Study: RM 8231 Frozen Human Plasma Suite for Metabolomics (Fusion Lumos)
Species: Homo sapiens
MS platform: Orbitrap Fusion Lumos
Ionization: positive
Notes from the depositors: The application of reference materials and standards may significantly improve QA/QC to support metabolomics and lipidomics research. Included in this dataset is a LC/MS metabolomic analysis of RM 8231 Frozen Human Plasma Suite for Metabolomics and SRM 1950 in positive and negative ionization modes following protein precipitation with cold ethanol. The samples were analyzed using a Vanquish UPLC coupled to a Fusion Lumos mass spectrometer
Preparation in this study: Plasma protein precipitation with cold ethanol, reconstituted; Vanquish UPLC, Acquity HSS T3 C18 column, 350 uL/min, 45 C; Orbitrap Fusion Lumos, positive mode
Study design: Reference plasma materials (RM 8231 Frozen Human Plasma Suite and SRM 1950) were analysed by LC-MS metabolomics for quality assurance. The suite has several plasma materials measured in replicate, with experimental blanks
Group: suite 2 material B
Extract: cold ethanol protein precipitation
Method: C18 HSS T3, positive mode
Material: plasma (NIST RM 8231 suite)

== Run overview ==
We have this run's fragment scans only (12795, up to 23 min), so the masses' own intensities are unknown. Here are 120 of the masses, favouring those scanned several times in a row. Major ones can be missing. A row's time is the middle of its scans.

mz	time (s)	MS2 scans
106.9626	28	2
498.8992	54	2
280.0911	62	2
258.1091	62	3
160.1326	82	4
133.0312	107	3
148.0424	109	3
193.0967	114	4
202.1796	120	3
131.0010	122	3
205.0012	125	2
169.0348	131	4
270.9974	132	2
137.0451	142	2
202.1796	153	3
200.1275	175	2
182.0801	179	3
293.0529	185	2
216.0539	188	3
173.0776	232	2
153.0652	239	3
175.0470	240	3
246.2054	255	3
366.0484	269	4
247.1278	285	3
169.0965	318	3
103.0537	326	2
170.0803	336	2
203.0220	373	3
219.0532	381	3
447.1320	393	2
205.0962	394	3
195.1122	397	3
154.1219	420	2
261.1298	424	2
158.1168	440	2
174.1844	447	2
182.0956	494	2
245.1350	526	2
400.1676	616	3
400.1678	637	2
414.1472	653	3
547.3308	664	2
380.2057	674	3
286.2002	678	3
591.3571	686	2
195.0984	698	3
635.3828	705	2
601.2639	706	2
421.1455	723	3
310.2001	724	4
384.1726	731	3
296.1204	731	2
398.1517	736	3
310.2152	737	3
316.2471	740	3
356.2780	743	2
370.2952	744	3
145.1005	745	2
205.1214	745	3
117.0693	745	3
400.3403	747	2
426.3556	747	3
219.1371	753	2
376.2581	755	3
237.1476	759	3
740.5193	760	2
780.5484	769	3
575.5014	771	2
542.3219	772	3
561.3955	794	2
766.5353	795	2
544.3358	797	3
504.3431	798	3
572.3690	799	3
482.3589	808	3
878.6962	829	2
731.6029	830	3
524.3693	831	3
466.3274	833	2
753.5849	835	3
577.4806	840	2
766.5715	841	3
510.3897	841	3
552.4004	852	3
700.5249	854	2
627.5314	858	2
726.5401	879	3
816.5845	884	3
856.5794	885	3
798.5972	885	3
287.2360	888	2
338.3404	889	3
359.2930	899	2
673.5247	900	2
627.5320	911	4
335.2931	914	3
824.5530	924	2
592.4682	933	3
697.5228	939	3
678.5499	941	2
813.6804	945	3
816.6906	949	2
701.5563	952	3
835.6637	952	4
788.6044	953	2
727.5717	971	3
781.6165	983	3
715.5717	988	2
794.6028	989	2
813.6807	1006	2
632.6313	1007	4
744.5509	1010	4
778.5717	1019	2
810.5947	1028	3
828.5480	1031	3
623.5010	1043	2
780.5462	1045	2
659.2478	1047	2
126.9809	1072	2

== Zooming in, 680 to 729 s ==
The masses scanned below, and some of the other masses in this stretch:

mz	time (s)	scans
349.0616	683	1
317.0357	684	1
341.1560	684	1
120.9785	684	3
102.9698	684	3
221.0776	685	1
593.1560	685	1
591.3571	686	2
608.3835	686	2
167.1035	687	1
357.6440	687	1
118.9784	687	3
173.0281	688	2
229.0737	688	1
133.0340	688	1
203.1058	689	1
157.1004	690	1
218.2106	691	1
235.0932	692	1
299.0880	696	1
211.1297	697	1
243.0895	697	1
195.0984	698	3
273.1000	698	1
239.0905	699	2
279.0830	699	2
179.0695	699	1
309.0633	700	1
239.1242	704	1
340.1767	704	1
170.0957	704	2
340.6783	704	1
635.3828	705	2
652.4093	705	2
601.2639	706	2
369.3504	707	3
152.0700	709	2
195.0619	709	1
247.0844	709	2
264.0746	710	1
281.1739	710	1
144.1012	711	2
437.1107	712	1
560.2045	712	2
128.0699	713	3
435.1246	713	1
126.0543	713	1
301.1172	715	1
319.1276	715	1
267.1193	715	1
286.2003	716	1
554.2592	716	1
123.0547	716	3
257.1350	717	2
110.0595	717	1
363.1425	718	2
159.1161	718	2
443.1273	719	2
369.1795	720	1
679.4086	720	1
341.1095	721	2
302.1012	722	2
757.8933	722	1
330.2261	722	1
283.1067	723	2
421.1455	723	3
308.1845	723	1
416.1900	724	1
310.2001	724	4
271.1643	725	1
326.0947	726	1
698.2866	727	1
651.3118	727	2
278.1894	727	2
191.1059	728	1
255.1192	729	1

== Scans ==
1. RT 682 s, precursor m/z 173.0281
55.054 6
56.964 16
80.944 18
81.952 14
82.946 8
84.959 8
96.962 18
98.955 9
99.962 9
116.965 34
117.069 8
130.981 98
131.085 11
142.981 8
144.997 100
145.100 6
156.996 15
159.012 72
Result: Reads as inorganic or metal-containing ion. A better scan would help confirm this. Confidence 0.78.

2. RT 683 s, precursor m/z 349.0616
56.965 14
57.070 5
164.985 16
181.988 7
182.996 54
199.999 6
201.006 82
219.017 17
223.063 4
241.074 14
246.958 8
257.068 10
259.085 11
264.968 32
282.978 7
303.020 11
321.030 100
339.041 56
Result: Reads as metal adduct ion. Confidence 0.59.

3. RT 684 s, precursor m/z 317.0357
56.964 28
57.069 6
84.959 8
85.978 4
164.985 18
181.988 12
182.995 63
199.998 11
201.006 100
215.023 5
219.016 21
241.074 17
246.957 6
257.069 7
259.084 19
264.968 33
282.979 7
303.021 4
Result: Likely calcium adduct ion: CaC11H17O6S+. Confidence 0.57.

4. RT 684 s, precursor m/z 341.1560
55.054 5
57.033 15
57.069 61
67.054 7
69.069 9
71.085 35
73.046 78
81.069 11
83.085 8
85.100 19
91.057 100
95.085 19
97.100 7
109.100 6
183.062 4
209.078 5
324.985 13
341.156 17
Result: Best ion formula, uncertain: C15H26NaO7+. The call may need more than this one scan.

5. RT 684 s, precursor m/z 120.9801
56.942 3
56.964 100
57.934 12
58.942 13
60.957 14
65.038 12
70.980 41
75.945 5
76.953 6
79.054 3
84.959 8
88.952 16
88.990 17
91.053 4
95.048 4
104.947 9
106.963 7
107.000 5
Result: Reads as inorganic or metal-containing ion. Confidence 0.80.

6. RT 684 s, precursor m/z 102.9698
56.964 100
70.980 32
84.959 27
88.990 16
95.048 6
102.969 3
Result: Likely calcium adduct ion: CaCH3O3+. Confidence 0.91.

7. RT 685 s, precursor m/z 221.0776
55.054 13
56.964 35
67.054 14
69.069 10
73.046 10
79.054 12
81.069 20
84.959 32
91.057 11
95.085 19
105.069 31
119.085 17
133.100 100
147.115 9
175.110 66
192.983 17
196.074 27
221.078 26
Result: Best ion formula, uncertain: C10H14NaO4+. This ion alone may not settle the call. Confidence 0.68.

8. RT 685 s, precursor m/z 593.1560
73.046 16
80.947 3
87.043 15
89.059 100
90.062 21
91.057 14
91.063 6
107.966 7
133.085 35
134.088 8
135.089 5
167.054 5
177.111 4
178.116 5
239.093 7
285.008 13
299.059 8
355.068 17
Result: By mass alone: 133.085 C6H13O3+, 89.059 C4H9O2+, 87.043 C4H7O2+. Commonly read as 133.085 (polyethylene glycol unit), 89.059 (polyethylene glycol unit), though other structures fit. No confident formula. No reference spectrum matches.

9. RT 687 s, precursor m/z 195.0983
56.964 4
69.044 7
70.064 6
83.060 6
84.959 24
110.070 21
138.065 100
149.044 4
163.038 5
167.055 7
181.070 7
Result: Best ion formula, uncertain: C9H16NaO3+. This ion alone may not settle the call.

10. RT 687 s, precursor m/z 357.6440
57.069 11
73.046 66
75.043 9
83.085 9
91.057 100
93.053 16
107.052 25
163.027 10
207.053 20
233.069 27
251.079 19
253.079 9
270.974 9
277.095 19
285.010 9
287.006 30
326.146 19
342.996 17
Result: By mass alone: 83.085 C6H11+, 75.043 C3H7O2+, 57.069 C4H9+. No confident formula. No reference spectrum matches.

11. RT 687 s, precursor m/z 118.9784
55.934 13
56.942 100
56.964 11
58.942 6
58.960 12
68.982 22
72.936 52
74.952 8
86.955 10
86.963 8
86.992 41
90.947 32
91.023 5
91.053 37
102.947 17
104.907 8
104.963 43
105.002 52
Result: Likely iron adduct ion: FeC2H7O2+. Confidence 0.97.

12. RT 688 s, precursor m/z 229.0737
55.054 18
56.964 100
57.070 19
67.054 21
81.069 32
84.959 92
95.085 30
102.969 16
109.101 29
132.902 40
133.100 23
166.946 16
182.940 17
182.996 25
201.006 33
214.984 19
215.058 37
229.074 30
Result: By mass alone: 109.101 C8H13+, 95.085 C7H11+, 81.069 C6H9+, 67.054 C5H7+, 57.070 C4H9+. No confident formula. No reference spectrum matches.

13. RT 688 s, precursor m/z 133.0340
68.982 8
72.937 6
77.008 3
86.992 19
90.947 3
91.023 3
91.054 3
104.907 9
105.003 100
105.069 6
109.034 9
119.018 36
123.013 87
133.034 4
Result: Likely magnesium adduct ion: MgC3H9O4+. Confidence 0.97.

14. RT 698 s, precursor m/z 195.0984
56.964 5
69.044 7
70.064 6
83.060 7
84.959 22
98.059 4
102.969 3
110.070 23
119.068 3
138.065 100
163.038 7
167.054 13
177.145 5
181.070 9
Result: Best ion formula, uncertain: C9H16NaO3+. This ion alone may not settle the call.

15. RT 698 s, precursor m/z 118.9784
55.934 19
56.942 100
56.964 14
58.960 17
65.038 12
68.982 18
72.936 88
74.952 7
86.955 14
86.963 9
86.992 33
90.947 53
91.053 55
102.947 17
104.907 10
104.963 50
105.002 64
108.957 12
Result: Likely iron adduct ion: FeC2H7O2+. Confidence 0.97.

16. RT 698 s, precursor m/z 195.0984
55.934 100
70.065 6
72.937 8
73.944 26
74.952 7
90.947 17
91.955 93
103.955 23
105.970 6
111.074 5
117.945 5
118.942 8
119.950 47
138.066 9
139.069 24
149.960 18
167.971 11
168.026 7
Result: Best ion formula, uncertain: C9H16NaO3+. This ion alone may not settle the call. Some main peaks are unassigned, so the spectrum may be mixed.

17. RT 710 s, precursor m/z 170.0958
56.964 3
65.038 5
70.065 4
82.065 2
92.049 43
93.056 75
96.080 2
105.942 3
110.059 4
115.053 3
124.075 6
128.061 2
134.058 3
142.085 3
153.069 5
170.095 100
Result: Ion formula C12H12N+; adduct and structure open. Confidence 1.00. Class: Benzene and substituted derivatives.

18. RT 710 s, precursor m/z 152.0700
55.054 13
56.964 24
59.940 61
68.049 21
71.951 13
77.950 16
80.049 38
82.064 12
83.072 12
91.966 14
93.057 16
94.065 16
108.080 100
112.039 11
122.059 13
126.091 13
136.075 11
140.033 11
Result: Fragments: 122.059 C7H8NO+, 108.080 C7H10N+, 94.065 C6H8N+, 80.049 C5H6N+, 68.049 C4H6N+, 55.054 C4H7+. Ion formula C8H10NO2+; adduct and structure open. Confidence 0.98.

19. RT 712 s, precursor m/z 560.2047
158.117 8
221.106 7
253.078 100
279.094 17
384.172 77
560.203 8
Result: Assigned product ions: 384.172 C21H26N3O2S+, 279.094 C17H15N2S+, 253.078 C15H13N2S+, 158.117 C8H16NO2+. Likely formula C27H33N3O8S ([M+H]+, ion C27H34N3O8S+). Confidence 0.99. Class: Benzothiazepines.
Chance of each structure for C27H33N3O8S [M+H]+: 0.22 O=C(O)C1OC(OCCOCCN2CCN(C3=Nc4ccccc4Sc4ccccc43)CC2)C(O)C(O)C1O (in silico); 0.03 O=COC1OC(OCCOCCN2CCN(C3=Nc4ccccc4Sc4ccccc43)CC2)C(O)C(O)C1O; 0.75 other

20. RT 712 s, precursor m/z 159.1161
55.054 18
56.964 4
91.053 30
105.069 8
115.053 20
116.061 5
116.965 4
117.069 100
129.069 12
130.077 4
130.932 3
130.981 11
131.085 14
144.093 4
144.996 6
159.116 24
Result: Fragments: 117.069 C9H9+, 115.053 C9H7+, 91.053 C7H7+, 55.054 C4H7+. Ion formula C12H15+; adduct and structure open. Confidence 0.98.

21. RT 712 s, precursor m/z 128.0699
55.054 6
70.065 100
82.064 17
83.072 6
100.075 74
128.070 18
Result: Ion formula C6H10NO2+; adduct and structure open. Confidence 0.99.

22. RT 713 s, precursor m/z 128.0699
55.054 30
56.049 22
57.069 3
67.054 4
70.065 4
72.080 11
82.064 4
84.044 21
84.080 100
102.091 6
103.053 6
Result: Peaks explained: 84.080 C5H10N+, 84.044 C4H6NO+, 56.049 C3H6N+, 55.054 C4H7+. Ion formula C6H10NO2+; adduct and structure open. Confidence 0.99.

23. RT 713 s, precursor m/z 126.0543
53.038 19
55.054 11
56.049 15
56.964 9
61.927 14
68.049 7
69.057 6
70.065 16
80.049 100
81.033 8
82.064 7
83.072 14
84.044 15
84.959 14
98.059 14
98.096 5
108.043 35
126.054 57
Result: Ion formula C6H8NO2+; adduct and structure open. Confidence 1.00.

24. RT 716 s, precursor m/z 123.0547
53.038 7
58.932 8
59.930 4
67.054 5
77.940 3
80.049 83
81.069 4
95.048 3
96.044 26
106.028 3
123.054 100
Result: Neutral losses: CHN (hydrogen cyanide) to 96.044, CHNO (isocyanic acid) to 80.049. C6H6N2O, [M+H]+: Nicotinamide or an isomer (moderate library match). NC(=O)c1cccnc1 Ambiguous: Isonicotinamide (NC(=O)c1ccncc1) fits too. Compound class: Organoheterocyclic compounds > Pyridines and derivatives.

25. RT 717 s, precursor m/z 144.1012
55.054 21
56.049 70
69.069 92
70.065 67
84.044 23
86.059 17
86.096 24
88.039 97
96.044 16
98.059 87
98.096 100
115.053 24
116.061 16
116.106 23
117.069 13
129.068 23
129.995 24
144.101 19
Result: Ion formula C7H14NO2+; adduct and structure open. Confidence 0.99.

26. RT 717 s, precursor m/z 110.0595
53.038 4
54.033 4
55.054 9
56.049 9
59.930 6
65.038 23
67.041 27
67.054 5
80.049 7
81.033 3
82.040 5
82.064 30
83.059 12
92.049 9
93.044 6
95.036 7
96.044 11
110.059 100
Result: Likely formula C6H7NO ([M+H]+, ion C6H8NO+). Confidence 0.74.

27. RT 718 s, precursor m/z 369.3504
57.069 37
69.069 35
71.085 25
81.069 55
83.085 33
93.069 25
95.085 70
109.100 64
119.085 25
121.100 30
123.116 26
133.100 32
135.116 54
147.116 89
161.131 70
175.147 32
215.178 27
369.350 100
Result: Ion formula C27H45+; adduct and structure open. Confidence 1.00. Class: Steroids and steroid derivatives.

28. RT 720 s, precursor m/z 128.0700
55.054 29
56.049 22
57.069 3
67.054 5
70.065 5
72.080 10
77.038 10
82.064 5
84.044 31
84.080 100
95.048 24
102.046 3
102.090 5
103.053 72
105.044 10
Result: Ion formula C6H10NO2+; adduct and structure open. Confidence 0.97.

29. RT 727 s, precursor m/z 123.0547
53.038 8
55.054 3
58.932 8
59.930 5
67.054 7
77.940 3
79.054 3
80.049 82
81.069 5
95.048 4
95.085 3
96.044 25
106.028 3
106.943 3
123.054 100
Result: Formula C6H6N2O, ion [M+H]+. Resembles Nicotinamide (NC(=O)c1cccnc1) but not peak for peak; possibly an isomer. Could also be Isonicotinamide (NC(=O)c1ccncc1). Compound class: Pyridines and derivatives.

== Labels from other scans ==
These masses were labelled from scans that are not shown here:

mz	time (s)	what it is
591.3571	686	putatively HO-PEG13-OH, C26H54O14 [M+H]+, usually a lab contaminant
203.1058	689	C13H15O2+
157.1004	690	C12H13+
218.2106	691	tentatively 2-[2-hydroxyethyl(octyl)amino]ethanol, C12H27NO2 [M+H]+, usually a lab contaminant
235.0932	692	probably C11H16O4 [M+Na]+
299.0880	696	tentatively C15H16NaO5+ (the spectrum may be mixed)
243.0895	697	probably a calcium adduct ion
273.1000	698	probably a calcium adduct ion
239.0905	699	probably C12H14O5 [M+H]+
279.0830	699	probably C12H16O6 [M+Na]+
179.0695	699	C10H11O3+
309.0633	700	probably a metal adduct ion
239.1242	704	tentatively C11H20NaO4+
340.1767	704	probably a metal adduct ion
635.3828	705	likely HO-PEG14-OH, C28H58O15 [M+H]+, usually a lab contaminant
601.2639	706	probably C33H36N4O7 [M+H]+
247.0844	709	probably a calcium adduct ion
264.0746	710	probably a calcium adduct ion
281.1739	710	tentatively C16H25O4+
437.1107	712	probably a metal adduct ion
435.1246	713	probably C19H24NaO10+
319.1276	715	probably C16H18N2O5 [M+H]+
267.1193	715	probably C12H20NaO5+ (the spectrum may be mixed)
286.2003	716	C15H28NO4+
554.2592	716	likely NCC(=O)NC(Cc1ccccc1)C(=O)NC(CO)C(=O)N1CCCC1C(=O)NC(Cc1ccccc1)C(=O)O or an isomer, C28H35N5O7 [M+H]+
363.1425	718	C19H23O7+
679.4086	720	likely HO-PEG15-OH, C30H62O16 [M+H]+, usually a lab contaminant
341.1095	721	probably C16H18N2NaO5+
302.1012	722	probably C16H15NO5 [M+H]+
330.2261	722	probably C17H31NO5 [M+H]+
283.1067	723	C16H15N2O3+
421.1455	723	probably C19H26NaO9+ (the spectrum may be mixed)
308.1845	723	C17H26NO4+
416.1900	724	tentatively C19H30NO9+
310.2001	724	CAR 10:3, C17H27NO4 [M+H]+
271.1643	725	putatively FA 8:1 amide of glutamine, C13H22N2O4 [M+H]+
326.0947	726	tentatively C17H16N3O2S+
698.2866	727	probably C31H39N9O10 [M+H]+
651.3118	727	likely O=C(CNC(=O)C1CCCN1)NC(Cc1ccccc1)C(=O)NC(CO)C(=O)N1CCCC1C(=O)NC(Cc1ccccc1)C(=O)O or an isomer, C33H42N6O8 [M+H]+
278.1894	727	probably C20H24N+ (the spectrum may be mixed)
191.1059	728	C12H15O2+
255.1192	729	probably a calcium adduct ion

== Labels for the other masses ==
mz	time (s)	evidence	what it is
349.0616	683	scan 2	probably a metal adduct ion
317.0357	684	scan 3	probably a calcium adduct ion
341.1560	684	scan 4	tentatively C15H26NaO7+
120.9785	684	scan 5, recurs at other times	probably an inorganic or metal-containing ion (perhaps background, or a peak's tail)
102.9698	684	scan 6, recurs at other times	probably a calcium adduct ion (perhaps background, or a peak's tail)
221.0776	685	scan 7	tentatively C10H14NaO4+
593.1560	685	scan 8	unassigned
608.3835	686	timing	probably [M+NH4]+ of the molecule that gives 591.3571 (putatively HO-PEG13-OH), usually a lab contaminant
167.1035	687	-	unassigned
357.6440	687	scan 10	unassigned
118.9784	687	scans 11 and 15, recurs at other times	probably an iron adduct ion (perhaps background, or a peak's tail)
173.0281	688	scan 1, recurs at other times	probably an inorganic or metal-containing ion (perhaps background, or a peak's tail)
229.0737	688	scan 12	unassigned
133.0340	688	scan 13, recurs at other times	probably a magnesium adduct ion (perhaps background, or a peak's tail)
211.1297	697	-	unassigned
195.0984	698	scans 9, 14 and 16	tentatively C9H16NaO3+
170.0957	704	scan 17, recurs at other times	C12H12N+ (perhaps background, or a peak's tail)
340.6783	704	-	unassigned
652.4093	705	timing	probably [M+NH4]+ of the molecule that gives 635.3828 (likely HO-PEG14-OH), usually a lab contaminant
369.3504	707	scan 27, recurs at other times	C27H45+ (perhaps background, or a peak's tail)
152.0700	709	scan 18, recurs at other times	C8H10NO2+ (perhaps background, or a peak's tail)
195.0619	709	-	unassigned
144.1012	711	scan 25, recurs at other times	C7H14NO2+ (perhaps background, or a peak's tail)
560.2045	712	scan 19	probably C27H33N3O8S [M+H]+
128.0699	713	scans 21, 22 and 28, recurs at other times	C6H10NO2+ (perhaps background, or a peak's tail)
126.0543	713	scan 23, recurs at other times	C6H8NO2+ (perhaps background, or a peak's tail)
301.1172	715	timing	probably [M+H-H2O]+ of the molecule that gives 319.1276 (C16H18N2O5)
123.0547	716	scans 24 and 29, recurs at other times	tentatively Nicotinamide or an isomer, C6H6N2O [M+H]+ (perhaps background, or a peak's tail)
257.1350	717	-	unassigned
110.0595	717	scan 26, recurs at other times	probably C6H7NO [M+H]+ (perhaps background, or a peak's tail)
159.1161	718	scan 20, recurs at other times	C12H15+ (perhaps background, or a peak's tail)
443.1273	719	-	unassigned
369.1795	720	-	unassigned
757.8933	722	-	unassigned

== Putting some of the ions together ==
- At 686 s, 2 masses probably come from one molecule, putatively HO-PEG13-OH (C26H54O14), usually a lab contaminant: 591.3571 [M+H]+ and 608.3835 [M+NH4]+.
- At 705 s, 2 masses probably come from one molecule, likely HO-PEG14-OH (C28H58O15), usually a lab contaminant: 635.3828 [M+H]+ and 652.4093 [M+NH4]+.
- At 715 s, 2 masses probably come from one molecule, C16H18N2O5: 319.1276 [M+H]+ and 301.1172 [M+H-H2O]+.